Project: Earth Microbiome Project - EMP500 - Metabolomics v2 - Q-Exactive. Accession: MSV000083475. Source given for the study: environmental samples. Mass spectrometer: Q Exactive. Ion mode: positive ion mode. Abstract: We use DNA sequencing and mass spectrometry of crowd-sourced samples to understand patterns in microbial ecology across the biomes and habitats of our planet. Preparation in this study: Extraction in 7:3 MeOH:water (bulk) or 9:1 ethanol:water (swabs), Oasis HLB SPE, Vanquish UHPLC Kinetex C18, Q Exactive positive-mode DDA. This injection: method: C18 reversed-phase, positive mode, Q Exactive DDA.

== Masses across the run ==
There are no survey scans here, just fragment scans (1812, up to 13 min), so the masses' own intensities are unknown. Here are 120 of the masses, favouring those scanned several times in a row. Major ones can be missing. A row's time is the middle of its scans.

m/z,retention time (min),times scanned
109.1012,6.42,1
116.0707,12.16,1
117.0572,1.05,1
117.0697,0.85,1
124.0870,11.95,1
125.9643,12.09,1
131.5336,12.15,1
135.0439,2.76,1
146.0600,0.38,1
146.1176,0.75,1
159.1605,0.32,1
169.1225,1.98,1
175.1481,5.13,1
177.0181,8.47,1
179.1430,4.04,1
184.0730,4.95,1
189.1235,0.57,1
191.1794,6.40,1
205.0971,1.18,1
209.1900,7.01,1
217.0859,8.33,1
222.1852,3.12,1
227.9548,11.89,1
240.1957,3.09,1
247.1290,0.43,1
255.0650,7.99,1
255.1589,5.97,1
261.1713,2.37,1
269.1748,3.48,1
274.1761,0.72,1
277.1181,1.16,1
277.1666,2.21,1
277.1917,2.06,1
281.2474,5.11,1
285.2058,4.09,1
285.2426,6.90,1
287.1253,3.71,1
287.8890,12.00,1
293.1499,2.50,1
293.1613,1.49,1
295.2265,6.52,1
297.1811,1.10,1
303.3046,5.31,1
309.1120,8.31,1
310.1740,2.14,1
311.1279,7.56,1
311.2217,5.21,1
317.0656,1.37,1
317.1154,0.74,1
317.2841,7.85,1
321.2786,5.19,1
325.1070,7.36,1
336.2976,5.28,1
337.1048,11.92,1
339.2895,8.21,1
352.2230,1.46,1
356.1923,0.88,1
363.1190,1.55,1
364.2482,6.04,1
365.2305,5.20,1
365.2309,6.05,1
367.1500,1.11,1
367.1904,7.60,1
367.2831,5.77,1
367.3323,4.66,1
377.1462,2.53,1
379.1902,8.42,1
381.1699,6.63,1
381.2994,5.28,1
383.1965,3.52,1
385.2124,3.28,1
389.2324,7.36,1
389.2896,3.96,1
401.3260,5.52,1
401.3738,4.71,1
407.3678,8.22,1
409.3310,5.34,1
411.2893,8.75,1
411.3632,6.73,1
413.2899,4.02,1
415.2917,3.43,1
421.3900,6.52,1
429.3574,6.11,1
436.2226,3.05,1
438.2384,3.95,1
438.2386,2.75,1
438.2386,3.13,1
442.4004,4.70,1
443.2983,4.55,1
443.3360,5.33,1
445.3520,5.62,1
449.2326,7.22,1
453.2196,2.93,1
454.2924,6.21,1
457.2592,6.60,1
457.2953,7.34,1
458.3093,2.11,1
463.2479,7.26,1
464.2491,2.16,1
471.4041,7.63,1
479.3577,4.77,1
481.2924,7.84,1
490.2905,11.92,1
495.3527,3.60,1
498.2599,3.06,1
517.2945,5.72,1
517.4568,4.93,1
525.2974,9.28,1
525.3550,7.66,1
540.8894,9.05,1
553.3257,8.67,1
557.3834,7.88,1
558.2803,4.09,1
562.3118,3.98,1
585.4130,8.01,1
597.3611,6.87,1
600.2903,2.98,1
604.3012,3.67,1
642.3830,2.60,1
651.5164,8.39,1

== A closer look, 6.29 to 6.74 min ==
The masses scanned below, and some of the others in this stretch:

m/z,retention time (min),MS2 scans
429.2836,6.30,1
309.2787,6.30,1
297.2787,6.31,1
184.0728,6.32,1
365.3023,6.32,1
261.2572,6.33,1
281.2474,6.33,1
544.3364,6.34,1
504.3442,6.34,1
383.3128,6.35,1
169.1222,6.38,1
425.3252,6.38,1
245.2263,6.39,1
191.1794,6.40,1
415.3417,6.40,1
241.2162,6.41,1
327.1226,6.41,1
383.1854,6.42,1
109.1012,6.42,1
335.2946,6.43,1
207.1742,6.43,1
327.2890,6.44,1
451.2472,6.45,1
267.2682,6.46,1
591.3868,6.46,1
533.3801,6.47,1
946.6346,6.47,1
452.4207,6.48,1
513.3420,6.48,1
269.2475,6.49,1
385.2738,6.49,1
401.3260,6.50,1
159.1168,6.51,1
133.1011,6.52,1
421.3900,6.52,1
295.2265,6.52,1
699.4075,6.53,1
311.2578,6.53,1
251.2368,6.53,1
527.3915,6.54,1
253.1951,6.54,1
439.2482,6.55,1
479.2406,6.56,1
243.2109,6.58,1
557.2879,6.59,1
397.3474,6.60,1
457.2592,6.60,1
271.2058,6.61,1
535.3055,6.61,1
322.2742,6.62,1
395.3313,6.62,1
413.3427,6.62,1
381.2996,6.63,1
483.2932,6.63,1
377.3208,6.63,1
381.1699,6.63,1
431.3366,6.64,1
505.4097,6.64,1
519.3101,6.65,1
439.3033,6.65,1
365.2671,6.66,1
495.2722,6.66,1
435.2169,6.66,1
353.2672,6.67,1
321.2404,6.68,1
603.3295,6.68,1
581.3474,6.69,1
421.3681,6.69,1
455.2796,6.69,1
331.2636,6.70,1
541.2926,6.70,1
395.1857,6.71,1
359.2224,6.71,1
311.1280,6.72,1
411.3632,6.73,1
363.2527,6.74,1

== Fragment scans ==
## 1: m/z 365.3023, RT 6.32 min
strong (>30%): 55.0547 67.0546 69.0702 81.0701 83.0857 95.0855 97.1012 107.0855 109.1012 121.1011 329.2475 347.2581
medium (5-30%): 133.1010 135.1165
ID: By mass alone: 109.1012 C8H13+, 107.0855 C8H11+, 97.1012 C7H13+, 95.0855 C7H11+, 83.0857 C6H11+, 81.0701 C6H9+, 69.0702 C5H9+, 67.0546 C5H7+, 55.0547 C4H7+.

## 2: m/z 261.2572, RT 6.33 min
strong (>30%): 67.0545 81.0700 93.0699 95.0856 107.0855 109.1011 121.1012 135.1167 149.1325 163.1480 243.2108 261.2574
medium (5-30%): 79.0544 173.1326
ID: Composition C19H33+; not identified further. (p = 1.00).
Assigned peaks: 67.0545: C5H7+ loss of C14H26; 79.0544: C6H7+ loss of C13H26; 81.0700: C6H9+ loss of C13H24; 93.0699: C7H9+ loss of C12H24; 95.0856: C7H11+ loss of C12H22; 107.0855: C8H11+ loss of C11H22; 109.1011: C8H13+ loss of C11H20; 149.1325: C11H17+ loss of C8H16; 163.1480: C12H19+ loss of C7H14; 261.2574: C19H33+ (precursor)

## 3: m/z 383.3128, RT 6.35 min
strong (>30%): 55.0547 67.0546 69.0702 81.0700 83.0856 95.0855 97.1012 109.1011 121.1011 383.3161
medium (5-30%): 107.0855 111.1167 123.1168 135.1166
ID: By mass alone: 111.1167 C8H15+, 109.1011 C8H13+, 107.0855 C8H11+, 97.1012 C7H13+, 95.0855 C7H11+, 83.0856 C6H11+, 81.0700 C6H9+, 69.0702 C5H9+, 67.0546 C5H7+, 55.0547 C4H7+.

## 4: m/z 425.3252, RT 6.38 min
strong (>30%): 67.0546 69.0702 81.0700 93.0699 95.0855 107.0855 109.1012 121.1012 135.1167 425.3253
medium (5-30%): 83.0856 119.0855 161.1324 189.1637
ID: Tentative formulas, best first: C25H45O5+, score 0.58. If right, neutral C25H44O5, [M+H]+. Under C25H45O5+: peaks explained: 189.1637 C14H21+, 161.1324 C12H17+, 119.0855 C9H11+, 109.1012 C8H13+, 107.0855 C8H11+, 95.0855 C7H11+, 93.0699 C7H9+, 83.0856 C6H11+, 81.0700 C6H9+, 69.0702 C5H9+, 67.0546 C5H7+.

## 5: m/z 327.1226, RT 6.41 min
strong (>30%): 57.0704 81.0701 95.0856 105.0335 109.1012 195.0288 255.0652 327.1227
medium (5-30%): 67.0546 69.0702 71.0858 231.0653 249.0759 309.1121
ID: Composition C19H19O5+; not identified further. (p = 0.91).
Assigned peaks: 57.0704: C4H9+; 67.0546: C5H7+; 69.0702: C5H9+; 71.0858: C5H11+; 81.0701: C6H9+; 95.0856: C7H11+; 105.0335: C7H5O+; 109.1012: C8H13+; 195.0288: C9H7O5+ loss of C10H12; 231.0653: C13H11O4+ loss of C6H8O; 249.0759: C13H13O5+ loss of C6H6; 255.0652: C15H11O4+ loss of C4H8O; 309.1121: C19H17O4+ loss of H2O; 327.1227: C19H19O5+ (precursor)

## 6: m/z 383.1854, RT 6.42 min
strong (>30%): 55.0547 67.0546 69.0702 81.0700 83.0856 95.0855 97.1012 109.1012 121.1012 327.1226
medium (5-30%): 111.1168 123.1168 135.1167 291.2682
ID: Best ion formula, uncertain: C23H27O5+. (p = 0.54).
Assigned peaks: 55.0547: C4H7+; 67.0546: C5H7+; 69.0702: C5H9+; 81.0700: C6H9+; 83.0856: C6H11+; 95.0855: C7H11+; 97.1012: C7H13+; 109.1012: C8H13+; 111.1168: C8H15+; 327.1226: C19H19O5+ loss of C4H8

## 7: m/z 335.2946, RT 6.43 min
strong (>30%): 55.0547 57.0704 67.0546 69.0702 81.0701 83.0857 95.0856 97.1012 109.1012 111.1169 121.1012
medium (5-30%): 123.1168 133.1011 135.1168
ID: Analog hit: FA 22:1 | [M+H]+ | delta -4.0313 | -H4. (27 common, 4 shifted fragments) Likely C22H38O2, observed as [M+H]+. Suggests four fewer hydrogens (two more double bonds or rings). Treat the relationship as a lead only.
Assigned peaks: 55.0547: C4H7+; 57.0704: C4H9+; 67.0546: C5H7+; 69.0702: C5H9+; 81.0701: C6H9+; 83.0857: C6H11+; 95.0856: C7H11+; 97.1012: C7H13+; 109.1012: C8H13+; 111.1169: C8H15+

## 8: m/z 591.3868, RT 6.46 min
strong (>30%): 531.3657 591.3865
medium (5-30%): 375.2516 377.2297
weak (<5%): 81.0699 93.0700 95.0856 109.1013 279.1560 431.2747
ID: C32H56NaO8+; most likely C32H56O8 as [M+Na]+. No structure assigned. (p = 0.94). Likely class: Prenol lipids.
Assigned peaks: 279.1560: C14H24NaO4+; 375.2516: C21H36NaO4+; 377.2297: C20H34NaO5+; 531.3657: C30H52NaO6+ loss of C2H4O2; 591.3865: C32H56NaO8+ (precursor)

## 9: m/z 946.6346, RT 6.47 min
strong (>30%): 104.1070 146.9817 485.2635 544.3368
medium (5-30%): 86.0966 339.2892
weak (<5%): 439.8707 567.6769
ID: By mass alone: 104.1070 C5H14NO+, 86.0966 C5H12N+. Commonly read as 104.1070 (choline), 86.0966 (leucine or isoleucine immonium), though other structures fit.

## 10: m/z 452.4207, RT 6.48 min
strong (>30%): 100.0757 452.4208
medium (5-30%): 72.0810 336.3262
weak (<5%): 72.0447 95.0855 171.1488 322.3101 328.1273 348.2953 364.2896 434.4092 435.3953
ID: C27H54N3O2+; most likely C27H53N3O2 as [M+H]+. No structure assigned. (p = 0.97).
Assigned peaks: 72.0810: C4H10N+; 100.0757: C5H10NO+; 336.3262: C22H42NO+ loss of C5H12N2O; 452.4208: C27H54N3O2+ (precursor)
Candidates for C27H53N3O2 [M+H]+, with the chance of each: 0.13 CCCCCCCCC=CCCCCCCCC(=O)NCCCCNCCCNC(C)=O (in silico); 0.87 none of these

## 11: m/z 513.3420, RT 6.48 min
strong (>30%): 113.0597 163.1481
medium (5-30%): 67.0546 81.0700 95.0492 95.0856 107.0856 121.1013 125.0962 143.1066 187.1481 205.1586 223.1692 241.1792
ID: Composition C28H49O8+; not identified further. (p = 0.97).
Assigned peaks: 67.0546: C5H7+; 81.0700: C6H9+; 95.0492: C6H7O+; 95.0856: C7H11+; 107.0856: C8H11+; 113.0597: C6H9O2+; 125.0962: C8H13O+; 143.1066: C8H15O2+; 163.1481: C12H19+; 187.1481: C14H19+; 205.1586: C14H21O+; 223.1692: C14H23O2+; 241.1792: C14H25O3+

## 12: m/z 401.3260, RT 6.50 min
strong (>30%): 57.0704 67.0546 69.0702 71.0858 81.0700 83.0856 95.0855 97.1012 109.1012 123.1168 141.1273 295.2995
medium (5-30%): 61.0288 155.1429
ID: C23H45O5+; most likely C23H44O5 as [M+H]+. No structure assigned. (p = 0.94).
Assigned peaks: 57.0704: C4H9+; 61.0288: C2H5O2+; 67.0546: C5H7+; 69.0702: C5H9+; 71.0858: C5H11+; 81.0700: C6H9+; 83.0856: C6H11+; 95.0855: C7H11+; 97.1012: C7H13+; 109.1012: C8H13+; 141.1273: C9H17O+; 155.1429: C10H19O+; 295.2995: C20H39O+ loss of C3H6O4

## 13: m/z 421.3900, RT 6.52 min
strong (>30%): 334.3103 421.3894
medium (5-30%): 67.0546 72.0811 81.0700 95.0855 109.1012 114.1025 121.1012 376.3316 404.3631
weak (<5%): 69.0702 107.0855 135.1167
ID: C25H49N4O+; most likely C25H48N4O as [M+H]+. No structure assigned. (p = 0.86).
Assigned peaks: 67.0546: C5H7+; 69.0702: C5H9+; 72.0811: C4H10N+; 81.0700: C6H9+; 95.0855: C7H11+; 107.0855: C8H11+; 109.1012: C8H13+; 114.1025: C5H12N3+; 334.3103: C22H40NO+ loss of C3H9N3; 376.3316: C23H42N3O+ loss of C2H7N; 404.3631: C25H46N3O+ loss of NH3; 421.3894: C25H49N4O+ (precursor)

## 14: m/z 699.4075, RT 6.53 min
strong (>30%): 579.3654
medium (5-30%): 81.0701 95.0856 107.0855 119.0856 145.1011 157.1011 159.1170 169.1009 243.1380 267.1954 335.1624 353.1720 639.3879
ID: C38H60NaO10+; most likely C38H60O10 as [M+Na]+. No structure assigned. (p = 0.98). Likely class: Prenol lipids.
Assigned peaks: 81.0701: C6H9+; 95.0856: C7H11+; 107.0855: C8H11+; 119.0856: C9H11+; 145.1011: C11H13+; 157.1011: C12H13+; 159.1170: C12H15+; 169.1009: C13H13+; 243.1380: C16H19O2+; 267.1954: C16H27O3+; 335.1624: C20H24NaO3+; 353.1720: C20H26NaO4+; 579.3654: C34H52NaO6+ loss of C4H8O4; 639.3879: C36H56NaO8+ loss of C2H4O2

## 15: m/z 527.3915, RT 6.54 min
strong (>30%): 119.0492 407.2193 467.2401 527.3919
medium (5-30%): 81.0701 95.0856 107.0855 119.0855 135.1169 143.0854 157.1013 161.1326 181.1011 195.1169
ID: By mass alone: 161.1326 C12H17+, 157.1013 C12H13+, 143.0854 C11H11+, 119.0855 C9H11+, 107.0855 C8H11+, 95.0856 C7H11+, 81.0701 C6H9+.

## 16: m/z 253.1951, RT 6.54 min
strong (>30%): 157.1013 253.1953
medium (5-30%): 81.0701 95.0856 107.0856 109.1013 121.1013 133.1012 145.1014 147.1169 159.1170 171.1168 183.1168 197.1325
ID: Composition C19H25+; not identified further. (p = 1.00).
Assigned peaks: 81.0701: C6H9+ loss of C13H16; 95.0856: C7H11+ loss of C12H14; 107.0856: C8H11+ loss of C11H14; 109.1013: C8H13+ loss of C11H12; 145.1014: C11H13+ loss of C8H12; 147.1169: C11H15+ loss of C8H10; 157.1013: C12H13+ loss of C7H12; 159.1170: C12H15+ loss of C7H10; 171.1168: C13H15+ loss of C6H10; 183.1168: C14H15+ loss of C5H10; 197.1325: C15H17+ loss of C4H8; 253.1953: C19H25+ (precursor)

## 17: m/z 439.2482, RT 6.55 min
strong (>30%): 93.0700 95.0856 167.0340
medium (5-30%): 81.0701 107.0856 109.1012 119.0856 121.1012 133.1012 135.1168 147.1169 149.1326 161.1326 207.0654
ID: Composition C27H35O5+; not identified further. This ion alone may not settle the call. (p = 0.96).
Assigned peaks: 81.0701: C6H9+; 93.0700: C7H9+; 95.0856: C7H11+; 107.0856: C8H11+; 109.1012: C8H13+; 119.0856: C9H11+; 147.1169: C11H15+; 149.1326: C11H17+; 161.1326: C12H17+; 167.0340: C8H7O4+; 207.0654: C11H11O4+

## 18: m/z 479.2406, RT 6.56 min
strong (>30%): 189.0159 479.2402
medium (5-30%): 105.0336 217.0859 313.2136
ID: C27H36NaO6+; most likely C27H36O6 as [M+Na]+. No structure assigned. (p = 0.73).
Assigned peaks: 105.0336: C7H5O+; 189.0159: C8H6NaO4+; 217.0859: C13H13O3+; 313.2136: C19H30NaO2+ loss of C8H6O4; 479.2402: C27H36NaO6+ (precursor)

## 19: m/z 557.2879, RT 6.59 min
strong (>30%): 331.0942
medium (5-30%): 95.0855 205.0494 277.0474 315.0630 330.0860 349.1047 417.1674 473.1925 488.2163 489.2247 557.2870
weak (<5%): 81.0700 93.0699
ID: C33H42NaO6+; most likely C33H42O6 as [M+Na]+. No structure assigned. (p = 0.97).
Assigned peaks: 81.0700: C6H9+; 95.0855: C7H11+; 205.0494: C11H9O4+; 277.0474: C15H10NaO4+; 315.0630: C18H12NaO4+; 331.0942: C19H16NaO4+; 349.1047: C19H18NaO5+; 417.1674: C24H26NaO5+ loss of C9H16O; 473.1925: C27H30NaO6+ loss of C6H12; 488.2163: C28H33NaO6+•; 489.2247: C28H34NaO6+ loss of C5H8; 557.2870: C33H42NaO6+ (precursor)
Candidates for C33H42O6 [M+Na]+, with the chance of each: 0.11 C=C(C)C1CCC(C)(O)C1CC1=C2OC(C(C)(C)O)CC2(CC=C(C)C)C(=O)C(=C(O)c2ccccc2)C1=O; 0.89 none of these

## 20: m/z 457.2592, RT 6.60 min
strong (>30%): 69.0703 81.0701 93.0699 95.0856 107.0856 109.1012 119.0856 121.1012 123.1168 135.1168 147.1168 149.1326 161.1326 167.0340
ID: Elutes with scan 18, and together they fit one molecule, C27H36O6, as [M+Na]+ there and [M+H]+ here. So this ion is probably C27H37O6+.
Assigned peaks: 69.0703: C5H9+; 81.0701: C6H9+; 93.0699: C7H9+; 95.0856: C7H11+; 107.0856: C8H11+; 109.1012: C8H13+; 119.0856: C9H11+; 147.1168: C11H15+; 149.1326: C11H17+; 161.1326: C12H17+; 167.0340: C8H7O4+

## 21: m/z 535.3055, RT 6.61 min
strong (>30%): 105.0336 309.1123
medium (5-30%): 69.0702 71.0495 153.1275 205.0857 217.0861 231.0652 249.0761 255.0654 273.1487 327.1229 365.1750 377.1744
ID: Comes out with scan 19, and together they fit one molecule, C33H42O6, as [M+Na]+ there and [M+H]+ here. So this ion is probably C33H43O6+.
Assigned peaks: 69.0702: C5H9+; 71.0495: C4H7O+; 105.0336: C7H5O+; 153.1275: C10H17O+; 205.0857: C12H13O3+; 217.0861: C13H13O3+; 231.0652: C13H11O4+; 249.0761: C13H13O5+; 255.0654: C15H11O4+; 273.1487: C17H21O3+; 309.1123: C19H17O4+; 327.1229: C19H19O5+; 365.1750: C23H25O4+ loss of C10H18O2; 377.1744: C24H25O4+ loss of C9H18O2

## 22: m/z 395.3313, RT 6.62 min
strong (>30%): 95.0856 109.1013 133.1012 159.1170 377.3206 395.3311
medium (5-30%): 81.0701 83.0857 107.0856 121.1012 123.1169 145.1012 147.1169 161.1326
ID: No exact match. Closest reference: 24-oxocholesterol (LMST01010133), CC(C)C(=O)CCC(C)C1CCC2C3CC=C4CC(O)CCC4(C)C3CCC12C ([M+H-H2O]+ 383.3308), shifted by +12.0000 (+C). (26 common, 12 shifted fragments) Ion formula C28H43O+. The formula is firmer than the structure.
Assigned peaks: 81.0701: C6H9+; 83.0857: C6H11+; 95.0856: C7H11+; 107.0856: C8H11+; 109.1013: C8H13+; 145.1012: C11H13+; 147.1169: C11H15+; 159.1170: C12H15+; 161.1326: C12H17+; 377.3206: C28H41+ loss of H2O; 395.3311: C28H43O+ (precursor)

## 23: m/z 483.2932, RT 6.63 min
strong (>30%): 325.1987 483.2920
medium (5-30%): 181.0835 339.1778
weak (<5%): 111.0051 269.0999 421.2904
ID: C24H44NaO8+; most likely C24H44O8 as [M+Na]+. No structure assigned. (p = 0.97).
Assigned peaks: 181.0835: C8H14NaO3+; 269.0999: C11H18NaO6+; 325.1987: C16H30NaO5+ loss of C8H14O3; 339.1778: C16H28NaO6+ loss of C8H16O2; 483.2920: C24H44NaO8+ (precursor)

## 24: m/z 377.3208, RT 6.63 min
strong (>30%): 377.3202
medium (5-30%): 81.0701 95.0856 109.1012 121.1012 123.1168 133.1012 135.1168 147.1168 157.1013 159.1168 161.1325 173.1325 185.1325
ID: C28H41+; most likely C28H44O2 as [M+H-2H2O]+. No structure assigned. (p = 0.72). Likely class: Steroids and steroid derivatives. A better scan would help confirm this.
Assigned peaks: 81.0701: C6H9+; 95.0856: C7H11+; 109.1012: C8H13+; 147.1168: C11H15+; 157.1013: C12H13+; 159.1168: C12H15+; 161.1325: C12H17+; 173.1325: C13H17+; 185.1325: C14H17+ loss of C14H24; 377.3202: C28H41+ (precursor)
Candidates for C28H44O2 [M+H-2H2O]+, with the chance of each: 0.17 5,6-Epoxyergosterol, CC(C)C(C)C=CC(C)C1CCC2C3=CC4OC45CC(O)CCC5(C)C3CCC21C; 0.04 CC(C)C(C)C=CC(C)C1CCC2C3=CCC4(O)CC(O)CCC4(C)C3=CCC21C (in silico); 0.03 CC(C)C(C)C=CC(C)C1CCC2C3=CC(O)C4=CC(O)CCC4(C)C3CCC21C (in silico); 0.76 none of these

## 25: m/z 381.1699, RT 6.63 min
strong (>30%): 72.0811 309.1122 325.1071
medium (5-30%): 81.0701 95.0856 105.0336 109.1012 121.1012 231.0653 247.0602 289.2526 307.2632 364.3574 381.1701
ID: Best ion formula, uncertain: C23H25O5+. (p = 0.80).
Assigned peaks: 81.0701: C6H9+; 95.0856: C7H11+; 105.0336: C7H5O+; 109.1012: C8H13+; 231.0653: C13H11O4+ loss of C10H14O; 247.0602: C13H11O5+ loss of C10H14; 309.1122: C19H17O4+ loss of C4H8O; 325.1071: C19H17O5+ loss of C4H8; 381.1701: C23H25O5+ (precursor)

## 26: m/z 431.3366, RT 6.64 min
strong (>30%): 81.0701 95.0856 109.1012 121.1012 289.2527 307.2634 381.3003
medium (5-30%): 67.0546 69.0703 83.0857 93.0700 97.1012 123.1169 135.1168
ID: Best ion formula, uncertain: C24H47O6+. (p = 0.70).
Assigned peaks: 67.0546: C5H7+; 69.0703: C5H9+; 81.0701: C6H9+; 83.0857: C6H11+; 93.0700: C7H9+; 95.0856: C7H11+; 97.1012: C7H13+; 109.1012: C8H13+; 381.3003: C23H41O4+

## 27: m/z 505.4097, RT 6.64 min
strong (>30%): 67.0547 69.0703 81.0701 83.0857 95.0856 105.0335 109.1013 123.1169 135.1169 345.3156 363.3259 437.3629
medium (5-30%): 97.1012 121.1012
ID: Tentative formulas, best first: C28H57O7+, score 0.53. If right, neutral C28H56O7, [M+H]+. Under C28H57O7+: assigned product ions: 437.3629 C27H49O4+, 109.1013 C8H13+, 105.0335 C7H5O+, 97.1012 C7H13+, 95.0856 C7H11+, 83.0857 C6H11+, 81.0701 C6H9+, 69.0703 C5H9+, 67.0547 C5H7+.

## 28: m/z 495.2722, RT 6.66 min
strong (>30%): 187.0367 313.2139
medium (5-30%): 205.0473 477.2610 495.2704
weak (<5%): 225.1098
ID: C28H40NaO6+; most likely C28H40O6 as [M+Na]+. No structure assigned. (p = 0.95).
Assigned peaks: 187.0367: C9H8NaO3+; 205.0473: C9H10NaO4+; 313.2139: C19H30NaO2+ loss of C9H10O4; 477.2610: C28H38NaO5+ loss of H2O; 495.2704: C28H40NaO6+ (precursor)

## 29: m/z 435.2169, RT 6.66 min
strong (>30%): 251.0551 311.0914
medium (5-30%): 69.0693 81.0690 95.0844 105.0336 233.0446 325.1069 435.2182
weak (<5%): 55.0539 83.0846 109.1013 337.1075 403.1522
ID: Best ion formula, uncertain: C27H31O5+. (p = 0.76).
Assigned peaks: 69.0693: C5H9+; 81.0690: C6H9+; 83.0846: C6H11+; 105.0336: C7H5O+; 109.1013: C8H13+; 233.0446: C12H9O5+; 311.0914: C18H15O5+ loss of C9H16; 325.1069: C19H17O5+ loss of C8H14; 435.2182: C27H31O5+ (precursor)

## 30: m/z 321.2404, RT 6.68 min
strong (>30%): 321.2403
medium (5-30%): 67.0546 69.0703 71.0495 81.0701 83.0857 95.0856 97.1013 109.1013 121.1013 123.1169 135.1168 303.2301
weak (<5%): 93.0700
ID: Composition C18H34NaO3+; not identified further. This ion alone may not settle the call. (p = 0.95).
Assigned peaks: 67.0546: C5H7+; 69.0703: C5H9+; 71.0495: C4H7O+; 81.0701: C6H9+; 83.0857: C6H11+; 93.0700: C7H9+; 95.0856: C7H11+; 97.1013: C7H13+; 109.1013: C8H13+; 303.2301: C18H32NaO2+ loss of H2O; 321.2403: C18H34NaO3+ (precursor)

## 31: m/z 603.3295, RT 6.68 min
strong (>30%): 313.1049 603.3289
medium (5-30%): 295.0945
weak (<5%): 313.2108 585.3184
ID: No confident match or formula.

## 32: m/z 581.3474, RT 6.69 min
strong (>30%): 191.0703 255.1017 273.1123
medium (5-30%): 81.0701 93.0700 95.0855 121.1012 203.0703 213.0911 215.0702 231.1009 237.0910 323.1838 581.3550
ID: Best ion formula, uncertain: C35H49O7+. (p = 0.53).
Assigned peaks: 81.0701: C6H9+; 93.0700: C7H9+; 95.0855: C7H11+; 191.0703: C11H11O3+; 203.0703: C12H11O3+; 213.0911: C14H13O2+; 215.0702: C13H11O3+; 231.1009: C14H15O3+; 237.0910: C16H13O2+; 255.1017: C16H15O3+; 273.1123: C16H17O4+

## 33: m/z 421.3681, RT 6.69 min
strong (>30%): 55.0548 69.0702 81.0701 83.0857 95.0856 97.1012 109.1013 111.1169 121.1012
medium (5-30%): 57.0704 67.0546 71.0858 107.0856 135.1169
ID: Best ion formula, uncertain: C27H49O3+. (p = 0.59).
Assigned peaks: 55.0548: C4H7+; 57.0704: C4H9+; 67.0546: C5H7+; 69.0702: C5H9+; 71.0858: C5H11+; 81.0701: C6H9+; 83.0857: C6H11+; 95.0856: C7H11+; 97.1012: C7H13+; 107.0856: C8H11+; 109.1013: C8H13+; 111.1169: C8H15+

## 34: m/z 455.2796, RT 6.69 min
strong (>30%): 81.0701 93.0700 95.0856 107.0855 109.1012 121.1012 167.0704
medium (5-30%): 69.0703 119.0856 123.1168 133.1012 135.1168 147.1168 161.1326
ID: Best ion formula, uncertain: C28H39O5+. (p = 0.69).
Assigned peaks: 69.0703: C5H9+; 81.0701: C6H9+; 93.0700: C7H9+; 95.0856: C7H11+; 107.0855: C8H11+; 109.1012: C8H13+; 119.0856: C9H11+; 147.1168: C11H15+; 161.1326: C12H17+; 167.0704: C9H11O3+

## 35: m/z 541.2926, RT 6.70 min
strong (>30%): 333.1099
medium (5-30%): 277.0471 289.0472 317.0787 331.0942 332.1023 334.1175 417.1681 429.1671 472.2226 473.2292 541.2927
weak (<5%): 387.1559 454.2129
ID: C33H42NaO5+; most likely C33H42O5 as [M+Na]+. No structure assigned. This ion alone may not settle the call. (p = 0.77).
Assigned peaks: 277.0471: C15H10NaO4+; 289.0472: C16H10NaO4+; 317.0787: C18H14NaO4+; 331.0942: C19H16NaO4+; 332.1023: C19H17NaO4+•; 333.1099: C19H18NaO4+; 417.1681: C24H26NaO5+ loss of C9H16; 429.1671: C25H26NaO5+ loss of C8H16; 473.2292: C28H34NaO5+ loss of C5H8; 541.2927: C33H42NaO5+ (precursor)

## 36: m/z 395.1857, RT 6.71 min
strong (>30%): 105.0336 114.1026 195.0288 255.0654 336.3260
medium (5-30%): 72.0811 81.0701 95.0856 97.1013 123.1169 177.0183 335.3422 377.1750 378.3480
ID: C24H27O5+; most likely C24H26O5 as [M+H]+. No structure assigned. (p = 0.73).
Assigned peaks: 81.0701: C6H9+; 95.0856: C7H11+; 97.1013: C7H13+; 105.0336: C7H5O+; 177.0183: C9H5O4+; 195.0288: C9H7O5+; 255.0654: C15H11O4+ loss of C9H16O; 377.1750: C24H25O4+ loss of H2O

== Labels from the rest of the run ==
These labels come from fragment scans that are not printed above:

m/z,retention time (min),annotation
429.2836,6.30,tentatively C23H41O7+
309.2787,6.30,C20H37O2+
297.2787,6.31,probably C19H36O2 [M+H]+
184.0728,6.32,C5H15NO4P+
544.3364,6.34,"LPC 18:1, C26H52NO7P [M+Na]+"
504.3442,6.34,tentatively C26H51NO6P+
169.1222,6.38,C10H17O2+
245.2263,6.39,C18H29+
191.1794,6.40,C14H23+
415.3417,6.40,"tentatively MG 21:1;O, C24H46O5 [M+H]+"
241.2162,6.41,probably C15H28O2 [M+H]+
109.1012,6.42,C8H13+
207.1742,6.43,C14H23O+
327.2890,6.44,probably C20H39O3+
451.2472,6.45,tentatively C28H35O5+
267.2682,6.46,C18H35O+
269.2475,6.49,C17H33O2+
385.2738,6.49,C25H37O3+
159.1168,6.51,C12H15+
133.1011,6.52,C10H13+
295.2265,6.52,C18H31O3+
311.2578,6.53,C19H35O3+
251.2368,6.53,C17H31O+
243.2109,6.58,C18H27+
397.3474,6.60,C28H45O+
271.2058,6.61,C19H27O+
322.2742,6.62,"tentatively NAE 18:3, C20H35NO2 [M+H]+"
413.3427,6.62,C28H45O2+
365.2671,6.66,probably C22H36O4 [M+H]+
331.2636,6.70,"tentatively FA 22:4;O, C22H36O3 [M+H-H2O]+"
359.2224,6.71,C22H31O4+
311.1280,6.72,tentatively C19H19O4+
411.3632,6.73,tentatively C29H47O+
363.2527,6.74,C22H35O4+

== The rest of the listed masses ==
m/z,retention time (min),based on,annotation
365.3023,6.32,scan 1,unlabelled
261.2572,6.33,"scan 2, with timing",probably [M+H-2H2O]+ of the molecule that gives 297.2787 (C19H36O2)
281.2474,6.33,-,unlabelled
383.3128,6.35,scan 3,unlabelled
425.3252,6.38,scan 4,unlabelled
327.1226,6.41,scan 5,C19H19O5+
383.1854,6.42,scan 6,tentatively C23H27O5+
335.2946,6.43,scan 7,probably C22H38O2 [M+H]+
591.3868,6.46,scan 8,probably C32H56O8 [M+Na]+
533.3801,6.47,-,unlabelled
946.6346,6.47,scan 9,unlabelled
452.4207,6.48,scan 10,probably C27H53N3O2 [M+H]+
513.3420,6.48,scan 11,C28H49O8+
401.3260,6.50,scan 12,probably C23H44O5 [M+H]+
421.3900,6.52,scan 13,probably C25H48N4O [M+H]+
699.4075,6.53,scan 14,probably C38H60O10 [M+Na]+
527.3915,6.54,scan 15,unlabelled
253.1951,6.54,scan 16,C19H25+
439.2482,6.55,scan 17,probably C27H35O5+
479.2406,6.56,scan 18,probably C27H36O6 [M+Na]+
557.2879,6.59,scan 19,probably C33H42O6 [M+Na]+
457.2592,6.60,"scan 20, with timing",probably [M+H]+ of the molecule that gives 479.2406 (C27H36O6)
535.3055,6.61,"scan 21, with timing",probably [M+H]+ of the molecule that gives 557.2879 (C33H42O6)
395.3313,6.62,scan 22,C28H43O+
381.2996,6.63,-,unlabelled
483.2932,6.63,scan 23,probably C24H44O8 [M+Na]+
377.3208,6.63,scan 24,probably C28H44O2 [M+H-2H2O]+
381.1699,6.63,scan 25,tentatively C23H25O5+
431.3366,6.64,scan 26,tentatively C24H47O6+
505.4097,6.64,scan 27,unlabelled
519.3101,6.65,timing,probably [M+H]+ of the molecule that gives 541.2926 (C33H42O5)
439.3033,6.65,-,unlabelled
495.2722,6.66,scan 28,probably C28H40O6 [M+Na]+
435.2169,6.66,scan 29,tentatively C27H31O5+
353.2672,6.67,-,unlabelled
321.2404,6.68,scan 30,probably C18H34NaO3+
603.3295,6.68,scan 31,unlabelled
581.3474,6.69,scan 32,tentatively C35H49O7+
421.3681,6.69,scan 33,tentatively C27H49O3+
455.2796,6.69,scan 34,tentatively C28H39O5+
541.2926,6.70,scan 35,probably C33H42O5 [M+Na]+
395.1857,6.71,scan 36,probably C24H26O5 [M+H]+

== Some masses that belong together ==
- At 6.31 min, 2 masses probably come from one molecule, C19H36O2: 297.2787 [M+H]+ and 261.2572 [M+H-2H2O]+.
- At 6.56 min, 2 masses probably come from one molecule, C27H36O6: 479.2406 [M+Na]+ and 457.2592 [M+H]+.
- At 6.59 min, 2 masses probably come from one molecule, C33H42O6: 557.2879 [M+Na]+ and 535.3055 [M+H]+.
- At 6.70 min, 2 masses probably come from one molecule, C33H42O5: 541.2926 [M+Na]+ and 519.3101 [M+H]+.